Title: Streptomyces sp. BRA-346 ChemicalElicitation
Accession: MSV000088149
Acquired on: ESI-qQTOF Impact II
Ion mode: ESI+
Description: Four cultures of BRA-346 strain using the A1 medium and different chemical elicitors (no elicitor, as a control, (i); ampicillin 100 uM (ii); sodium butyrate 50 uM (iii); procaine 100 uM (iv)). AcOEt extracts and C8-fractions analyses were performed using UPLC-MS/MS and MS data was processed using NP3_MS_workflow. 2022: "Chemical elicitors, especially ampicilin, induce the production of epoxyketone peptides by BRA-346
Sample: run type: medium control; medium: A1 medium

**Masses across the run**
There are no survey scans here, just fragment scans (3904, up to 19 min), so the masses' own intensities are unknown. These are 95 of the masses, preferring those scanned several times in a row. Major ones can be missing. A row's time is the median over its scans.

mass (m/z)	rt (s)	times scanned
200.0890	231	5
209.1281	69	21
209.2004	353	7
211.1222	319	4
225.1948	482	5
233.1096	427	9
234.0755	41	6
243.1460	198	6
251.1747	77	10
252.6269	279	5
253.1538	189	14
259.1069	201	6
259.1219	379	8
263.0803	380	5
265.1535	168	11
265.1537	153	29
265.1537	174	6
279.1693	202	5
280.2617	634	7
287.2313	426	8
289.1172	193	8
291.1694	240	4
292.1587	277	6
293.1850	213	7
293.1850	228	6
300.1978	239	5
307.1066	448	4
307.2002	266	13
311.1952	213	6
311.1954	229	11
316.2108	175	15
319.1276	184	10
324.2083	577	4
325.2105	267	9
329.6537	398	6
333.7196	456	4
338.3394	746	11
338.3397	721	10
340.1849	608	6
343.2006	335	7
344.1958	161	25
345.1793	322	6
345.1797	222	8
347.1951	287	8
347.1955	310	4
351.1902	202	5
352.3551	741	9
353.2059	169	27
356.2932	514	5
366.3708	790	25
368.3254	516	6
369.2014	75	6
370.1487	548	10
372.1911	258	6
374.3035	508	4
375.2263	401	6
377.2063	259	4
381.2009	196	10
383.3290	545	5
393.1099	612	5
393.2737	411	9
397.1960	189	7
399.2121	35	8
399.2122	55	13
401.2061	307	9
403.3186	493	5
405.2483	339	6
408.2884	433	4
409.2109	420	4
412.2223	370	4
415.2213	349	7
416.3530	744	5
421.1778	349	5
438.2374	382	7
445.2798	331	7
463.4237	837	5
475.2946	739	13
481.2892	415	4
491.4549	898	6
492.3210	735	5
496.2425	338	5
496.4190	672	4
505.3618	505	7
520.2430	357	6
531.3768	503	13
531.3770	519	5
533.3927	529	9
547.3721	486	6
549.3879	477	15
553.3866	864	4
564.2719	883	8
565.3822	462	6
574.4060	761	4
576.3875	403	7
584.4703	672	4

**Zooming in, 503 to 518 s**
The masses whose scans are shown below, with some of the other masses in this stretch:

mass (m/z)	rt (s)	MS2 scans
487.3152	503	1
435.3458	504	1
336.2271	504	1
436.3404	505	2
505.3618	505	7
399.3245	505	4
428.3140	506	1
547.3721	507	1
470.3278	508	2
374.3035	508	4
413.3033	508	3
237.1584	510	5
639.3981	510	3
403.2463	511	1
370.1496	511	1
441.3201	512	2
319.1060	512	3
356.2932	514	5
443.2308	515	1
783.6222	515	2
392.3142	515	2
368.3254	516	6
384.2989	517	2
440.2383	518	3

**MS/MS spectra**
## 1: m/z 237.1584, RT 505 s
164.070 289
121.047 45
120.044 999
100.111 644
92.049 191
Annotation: Level 2: Procaine | C13H20N2O2 | [M+H]+ | CCN(CC)CCOC(=O)c1ccc(N)cc1. Compound class: Benzenoids / Benzene and substituted derivatives.
Assigned peaks: 92.049 C6H6N+; 100.111 C6H14N+; 164.070 C9H10NO2+ from *CCOC(=O)c1ccc(N)cc1

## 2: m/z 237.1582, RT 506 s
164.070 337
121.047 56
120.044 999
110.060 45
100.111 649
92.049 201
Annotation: Level 2: Procaine | C13H20N2O2 | [M+H]+ | CCN(CC)CCOC(=O)c1ccc(N)cc1. Class: Benzenoids / Benzene and substituted derivatives.
Assigned peaks: 92.049 C6H6N+; 100.111 C6H14N+; 164.070 C9H10NO2+ from *CCOC(=O)c1ccc(N)cc1

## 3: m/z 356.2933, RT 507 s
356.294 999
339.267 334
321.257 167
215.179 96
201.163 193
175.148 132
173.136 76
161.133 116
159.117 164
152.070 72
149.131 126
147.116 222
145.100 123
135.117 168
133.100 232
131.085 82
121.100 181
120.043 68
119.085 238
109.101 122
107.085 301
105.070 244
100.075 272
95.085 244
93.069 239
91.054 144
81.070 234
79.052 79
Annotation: The ion is C24H38NO+. Estimated probability 0.99. Class: Steroids and steroid derivatives.
Assigned peaks: 81.070 C6H9+; 91.054 C7H7+; 93.069 C7H9+; 95.085 C7H11+; 100.075 C5H10NO+; 105.070 C8H9+; 107.085 C8H11+; 109.101 C8H13+; 119.085 C9H11+; 121.100 C9H13+; 131.085 C10H11+; 133.100 C10H13+; 135.117 C10H15+; 145.100 C11H13+; 147.116 C11H15+; 149.131 C11H17+; 159.117 C12H15+; 161.133 C12H17+; 175.148 C13H19+; 201.163 C15H21+; 215.179 C16H23+; 321.257 C24H33+; 339.267 C24H35O+; 356.294 C24H38NO+ (precursor)

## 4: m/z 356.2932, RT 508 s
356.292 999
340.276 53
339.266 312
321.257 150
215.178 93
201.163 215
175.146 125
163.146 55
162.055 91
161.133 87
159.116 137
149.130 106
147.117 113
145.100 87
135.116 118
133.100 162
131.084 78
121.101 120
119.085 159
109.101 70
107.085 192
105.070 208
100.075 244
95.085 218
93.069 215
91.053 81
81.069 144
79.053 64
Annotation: The ion is C24H38NO+. Estimated probability 1.00. Class: Steroids and steroid derivatives.
Assigned peaks: 79.053 C6H7+; 81.069 C6H9+; 91.053 C7H7+; 93.069 C7H9+; 95.085 C7H11+; 100.075 C5H10NO+; 105.070 C8H9+; 107.085 C8H11+; 109.101 C8H13+; 119.085 C9H11+; 121.101 C9H13+; 131.084 C10H11+; 133.100 C10H13+; 135.116 C10H15+; 145.100 C11H13+; 147.117 C11H15+; 159.116 C12H15+; 163.146 C12H19+; 175.146 C13H19+; 201.163 C15H21+; 215.178 C16H23+; 321.257 C24H33+; 339.266 C24H35O+; 356.292 C24H38NO+ (precursor)

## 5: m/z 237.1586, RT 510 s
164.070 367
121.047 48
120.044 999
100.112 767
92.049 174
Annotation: [M+H]+ of Procaine (C13H20N2O2); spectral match. CCN(CC)CCOC(=O)c1ccc(N)cc1 No standard was run, so an isomer is possible. (Benzenoids / Benzene and substituted derivatives).
Assigned peaks: 92.049 C6H6N+; 100.112 C6H14N+; 164.070 C9H10NO2+ from *CCOC(=O)c1ccc(N)cc1

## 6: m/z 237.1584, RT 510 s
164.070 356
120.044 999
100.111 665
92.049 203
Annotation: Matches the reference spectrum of Procaine. Formula C13H20N2O2, ion [M+H]+, structure CCN(CC)CCOC(=O)c1ccc(N)cc1. Regioisomers cannot be ruled out by MS2. Belongs to Benzenoids / Benzene and substituted derivatives.
Assigned peaks: 92.049 C6H6N+; 100.111 C6H14N+; 164.070 C9H10NO2+ from *CCOC(=O)c1ccc(N)cc1

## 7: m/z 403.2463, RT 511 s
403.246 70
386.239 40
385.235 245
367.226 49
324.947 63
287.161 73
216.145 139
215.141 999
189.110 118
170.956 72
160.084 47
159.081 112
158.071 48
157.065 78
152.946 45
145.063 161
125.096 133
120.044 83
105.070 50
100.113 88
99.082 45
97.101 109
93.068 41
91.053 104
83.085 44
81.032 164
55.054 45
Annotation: Likely formula C24H34O5 ([M+H]+, ion C24H35O5+). Estimated probability 0.84.
Assigned peaks: 55.054 C4H7+; 81.032 C5H5O+; 83.085 C6H11+; 91.053 C7H7+; 93.068 C7H9+; 97.101 C7H13+; 105.070 C8H9+; 125.096 C8H13O+; 145.063 C10H9O+; 189.110 C9H17O4+; 215.141 C15H19O+; 287.161 C18H23O3+; 367.226 C24H31O3+; 385.235 C24H33O4+; 403.246 C24H35O5+ (precursor)

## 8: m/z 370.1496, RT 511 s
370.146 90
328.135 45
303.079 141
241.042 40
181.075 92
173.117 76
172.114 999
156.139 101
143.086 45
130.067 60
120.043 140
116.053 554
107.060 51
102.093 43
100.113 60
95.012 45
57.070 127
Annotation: Likely formula C18H27NO3S2 ([M+H]+, ion C18H28NO3S2+). Estimated probability 0.77.
Assigned peaks: 57.070 C4H9+; 95.012 C5H3O2+; 116.053 C5H10NS+; 130.067 C6H12NS+; 143.086 C11H11+; 172.114 C9H18NS+; 328.135 C16H26NO2S2+; 370.146 C18H28NO3S2+ (precursor)

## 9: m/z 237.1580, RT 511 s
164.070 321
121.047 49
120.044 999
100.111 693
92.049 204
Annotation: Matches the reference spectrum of Procaine. Formula C13H20N2O2, ion [M+H]+, structure CCN(CC)CCOC(=O)c1ccc(N)cc1. Compound class: Benzenoids / Benzene and substituted derivatives.
Assigned peaks: 92.049 C6H6N+; 100.111 C6H14N+; 164.070 C9H10NO2+ from *CCOC(=O)c1ccc(N)cc1

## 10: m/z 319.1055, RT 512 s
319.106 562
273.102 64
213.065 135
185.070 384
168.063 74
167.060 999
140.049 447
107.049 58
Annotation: Likely formula C19H14N2O3 ([M+H]+, ion C19H15N2O3+). Estimated probability 0.97.
Assigned peaks: 107.049 C7H7O+; 140.049 C10H6N+; 167.060 C11H7N2+; 185.070 C11H9N2O+; 213.065 C12H9N2O2+; 273.102 C18H13N2O+; 319.106 C19H15N2O3+ (precursor)

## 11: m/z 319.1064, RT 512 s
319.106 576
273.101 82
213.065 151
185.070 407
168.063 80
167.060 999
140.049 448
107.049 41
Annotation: Likely formula C19H14N2O3 ([M+H]+, ion C19H15N2O3+). Estimated probability 0.97.
Assigned peaks: 107.049 C7H7O+; 140.049 C10H6N+; 167.060 C11H7N2+; 185.070 C11H9N2O+; 213.065 C12H9N2O2+; 273.101 C18H13N2O+; 319.106 C19H15N2O3+ (precursor)

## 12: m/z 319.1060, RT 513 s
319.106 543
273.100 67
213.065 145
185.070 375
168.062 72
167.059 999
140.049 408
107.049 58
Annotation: Likely formula C19H14N2O3 ([M+H]+, ion C19H15N2O3+). Estimated probability 0.97.
Assigned peaks: 107.049 C7H7O+; 140.049 C10H6N+; 167.059 C11H7N2+; 185.070 C11H9N2O+; 213.065 C12H9N2O2+; 273.100 C18H13N2O+; 319.106 C19H15N2O3+ (precursor)

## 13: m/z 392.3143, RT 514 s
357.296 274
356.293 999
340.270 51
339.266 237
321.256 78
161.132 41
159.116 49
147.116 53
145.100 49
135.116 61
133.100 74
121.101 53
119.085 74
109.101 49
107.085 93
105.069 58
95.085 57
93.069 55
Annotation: The ion is C24H42NO3+. Estimated probability 1.00. Class: Steroids and steroid derivatives.
Assigned peaks: 93.069 C7H9+; 95.085 C7H11+; 105.069 C8H9+; 107.085 C8H11+; 109.101 C8H13+; 119.085 C9H11+; 121.101 C9H13+; 133.100 C10H13+; 135.116 C10H15+; 145.100 C11H13+; 147.116 C11H15+; 159.116 C12H15+; 161.132 C12H17+; 321.256 C24H33+; 339.266 C24H35O+; 356.293 C24H38NO+

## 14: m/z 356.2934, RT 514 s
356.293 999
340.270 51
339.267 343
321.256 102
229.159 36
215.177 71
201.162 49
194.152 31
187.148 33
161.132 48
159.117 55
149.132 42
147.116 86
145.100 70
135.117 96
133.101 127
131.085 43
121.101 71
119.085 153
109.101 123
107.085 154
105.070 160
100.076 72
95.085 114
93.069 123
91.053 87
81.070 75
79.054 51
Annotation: The ion is C24H38NO+. Estimated probability 0.99. Class: Steroids and steroid derivatives.
Assigned peaks: 79.054 C6H7+; 81.070 C6H9+; 91.053 C7H7+; 93.069 C7H9+; 95.085 C7H11+; 100.076 C5H10NO+; 105.070 C8H9+; 107.085 C8H11+; 109.101 C8H13+; 119.085 C9H11+; 121.101 C9H13+; 131.085 C10H11+; 133.101 C10H13+; 135.117 C10H15+; 145.100 C11H13+; 147.116 C11H15+; 149.132 C11H17+; 159.117 C12H15+; 161.132 C12H17+; 187.148 C14H19+; 194.152 C12H20NO+; 201.162 C15H21+; 215.177 C16H23+; 229.159 C16H21O+; 321.256 C24H33+; 339.267 C24H35O+; 356.293 C24H38NO+ (precursor)

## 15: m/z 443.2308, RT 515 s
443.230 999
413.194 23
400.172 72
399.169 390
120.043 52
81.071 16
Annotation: The ion is C28H31N2O3+. Estimated probability 0.99. Class: Benzopyrans.
Assigned peaks: 399.169 C25H23N2O3+; 443.230 C28H31N2O3+ (precursor)

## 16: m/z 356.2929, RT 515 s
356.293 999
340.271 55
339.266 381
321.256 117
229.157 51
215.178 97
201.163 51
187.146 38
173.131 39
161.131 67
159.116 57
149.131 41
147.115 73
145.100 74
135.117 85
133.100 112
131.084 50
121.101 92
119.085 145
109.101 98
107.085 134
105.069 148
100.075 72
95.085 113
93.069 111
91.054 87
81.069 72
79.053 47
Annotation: The ion is C24H38NO+. Estimated probability 0.99. Class: Steroids and steroid derivatives.
Assigned peaks: 79.053 C6H7+; 81.069 C6H9+; 91.054 C7H7+; 93.069 C7H9+; 95.085 C7H11+; 100.075 C5H10NO+; 105.069 C8H9+; 107.085 C8H11+; 109.101 C8H13+; 119.085 C9H11+; 121.101 C9H13+; 131.084 C10H11+; 133.100 C10H13+; 135.117 C10H15+; 145.100 C11H13+; 147.115 C11H15+; 149.131 C11H17+; 159.116 C12H15+; 161.131 C12H17+; 173.131 C13H17+; 187.146 C14H19+; 201.163 C15H21+; 215.178 C16H23+; 229.157 C16H21O+; 321.256 C24H33+; 339.266 C24H35O+; 356.293 C24H38NO+ (precursor)

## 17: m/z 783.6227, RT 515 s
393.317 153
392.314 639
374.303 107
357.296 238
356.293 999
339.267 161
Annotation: Tentative composition C48H83N2O6+. Estimated probability 0.64.
Assigned peaks: 339.267 C24H35O+; 356.293 C24H38NO+; 374.303 C24H40NO2+; 392.314 C24H42NO3+

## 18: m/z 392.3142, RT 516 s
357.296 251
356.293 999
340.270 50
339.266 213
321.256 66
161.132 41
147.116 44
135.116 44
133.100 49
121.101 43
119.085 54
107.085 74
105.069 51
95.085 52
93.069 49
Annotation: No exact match. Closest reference: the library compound, CC(CCC(=O)O)C1CCC2C3CCC4C(O)C(O)CCC4(C)C3CCC12C ([M+H]+ 393.2999), shifted by -0.9840 (+HN -O). 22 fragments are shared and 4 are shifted. Ion C24H42NO3+, neutral C24H41NO3. The scaffold is a hypothesis.
Assigned peaks: 95.085 C7H11+; 105.069 C8H9+; 107.085 C8H11+; 121.101 C9H13+; 133.100 C10H13+; 135.116 C10H15+; 147.116 C11H15+; 161.132 C12H17+; 321.256 C24H33+; 339.266 C24H35O+; 356.293 C24H38NO+

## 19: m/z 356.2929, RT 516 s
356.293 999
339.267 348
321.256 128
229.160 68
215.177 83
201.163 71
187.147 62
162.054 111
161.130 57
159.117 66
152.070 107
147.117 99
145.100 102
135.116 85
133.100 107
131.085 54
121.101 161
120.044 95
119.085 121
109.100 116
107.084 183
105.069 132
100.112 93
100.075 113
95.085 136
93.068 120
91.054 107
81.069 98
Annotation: Elutes with scan 18, and together they fit one molecule, C24H41NO3, as [M+H]+ there and [M+H-2H2O]+ here. That would make the ion C24H38NO+.
Assigned peaks: 81.069 C6H9+; 91.054 C7H7+; 93.068 C7H9+; 95.085 C7H11+; 100.075 C5H10NO+; 100.112 C6H14N+; 105.069 C8H9+; 107.084 C8H11+; 109.100 C8H13+; 119.085 C9H11+; 121.101 C9H13+; 131.085 C10H11+; 133.100 C10H13+; 135.116 C10H15+; 145.100 C11H13+; 147.117 C11H15+; 161.130 C12H17+; 187.147 C14H19+; 201.163 C15H21+; 215.177 C16H23+; 321.256 C24H33+; 339.267 C24H35O+; 356.293 C24H38NO+ (precursor)

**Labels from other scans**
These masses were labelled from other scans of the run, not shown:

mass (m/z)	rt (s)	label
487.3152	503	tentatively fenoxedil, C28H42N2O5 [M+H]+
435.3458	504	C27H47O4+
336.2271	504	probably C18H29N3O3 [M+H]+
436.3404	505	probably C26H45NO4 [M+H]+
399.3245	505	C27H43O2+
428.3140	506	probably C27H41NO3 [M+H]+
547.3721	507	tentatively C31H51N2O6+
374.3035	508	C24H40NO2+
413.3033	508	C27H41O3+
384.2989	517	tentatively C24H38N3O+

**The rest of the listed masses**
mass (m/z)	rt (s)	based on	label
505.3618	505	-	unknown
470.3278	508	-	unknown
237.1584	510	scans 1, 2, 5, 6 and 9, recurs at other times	putatively Procaine, C13H20N2O2 [M+H]+ (perhaps background, or a peak's tail)
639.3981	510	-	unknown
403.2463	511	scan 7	probably C24H34O5 [M+H]+
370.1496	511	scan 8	probably C18H27NO3S2 [M+H]+
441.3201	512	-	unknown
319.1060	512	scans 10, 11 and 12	probably C19H14N2O3 [M+H]+
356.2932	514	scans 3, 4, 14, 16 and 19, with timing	probably [M+H-2H2O]+ of the molecule that gives 392.3142 (C24H41NO3)
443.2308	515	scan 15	C28H31N2O3+
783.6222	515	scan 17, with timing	probably [2M+H]+ of the molecule that gives 392.3142 (C24H41NO3)
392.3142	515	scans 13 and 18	probably C24H41NO3 [M+H]+
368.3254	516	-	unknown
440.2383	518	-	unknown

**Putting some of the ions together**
- At 515 s, 3 masses probably come from one molecule, C24H41NO3: 392.3142 [M+H]+, 356.2932 [M+H-2H2O]+ and 783.6222 [2M+H]+.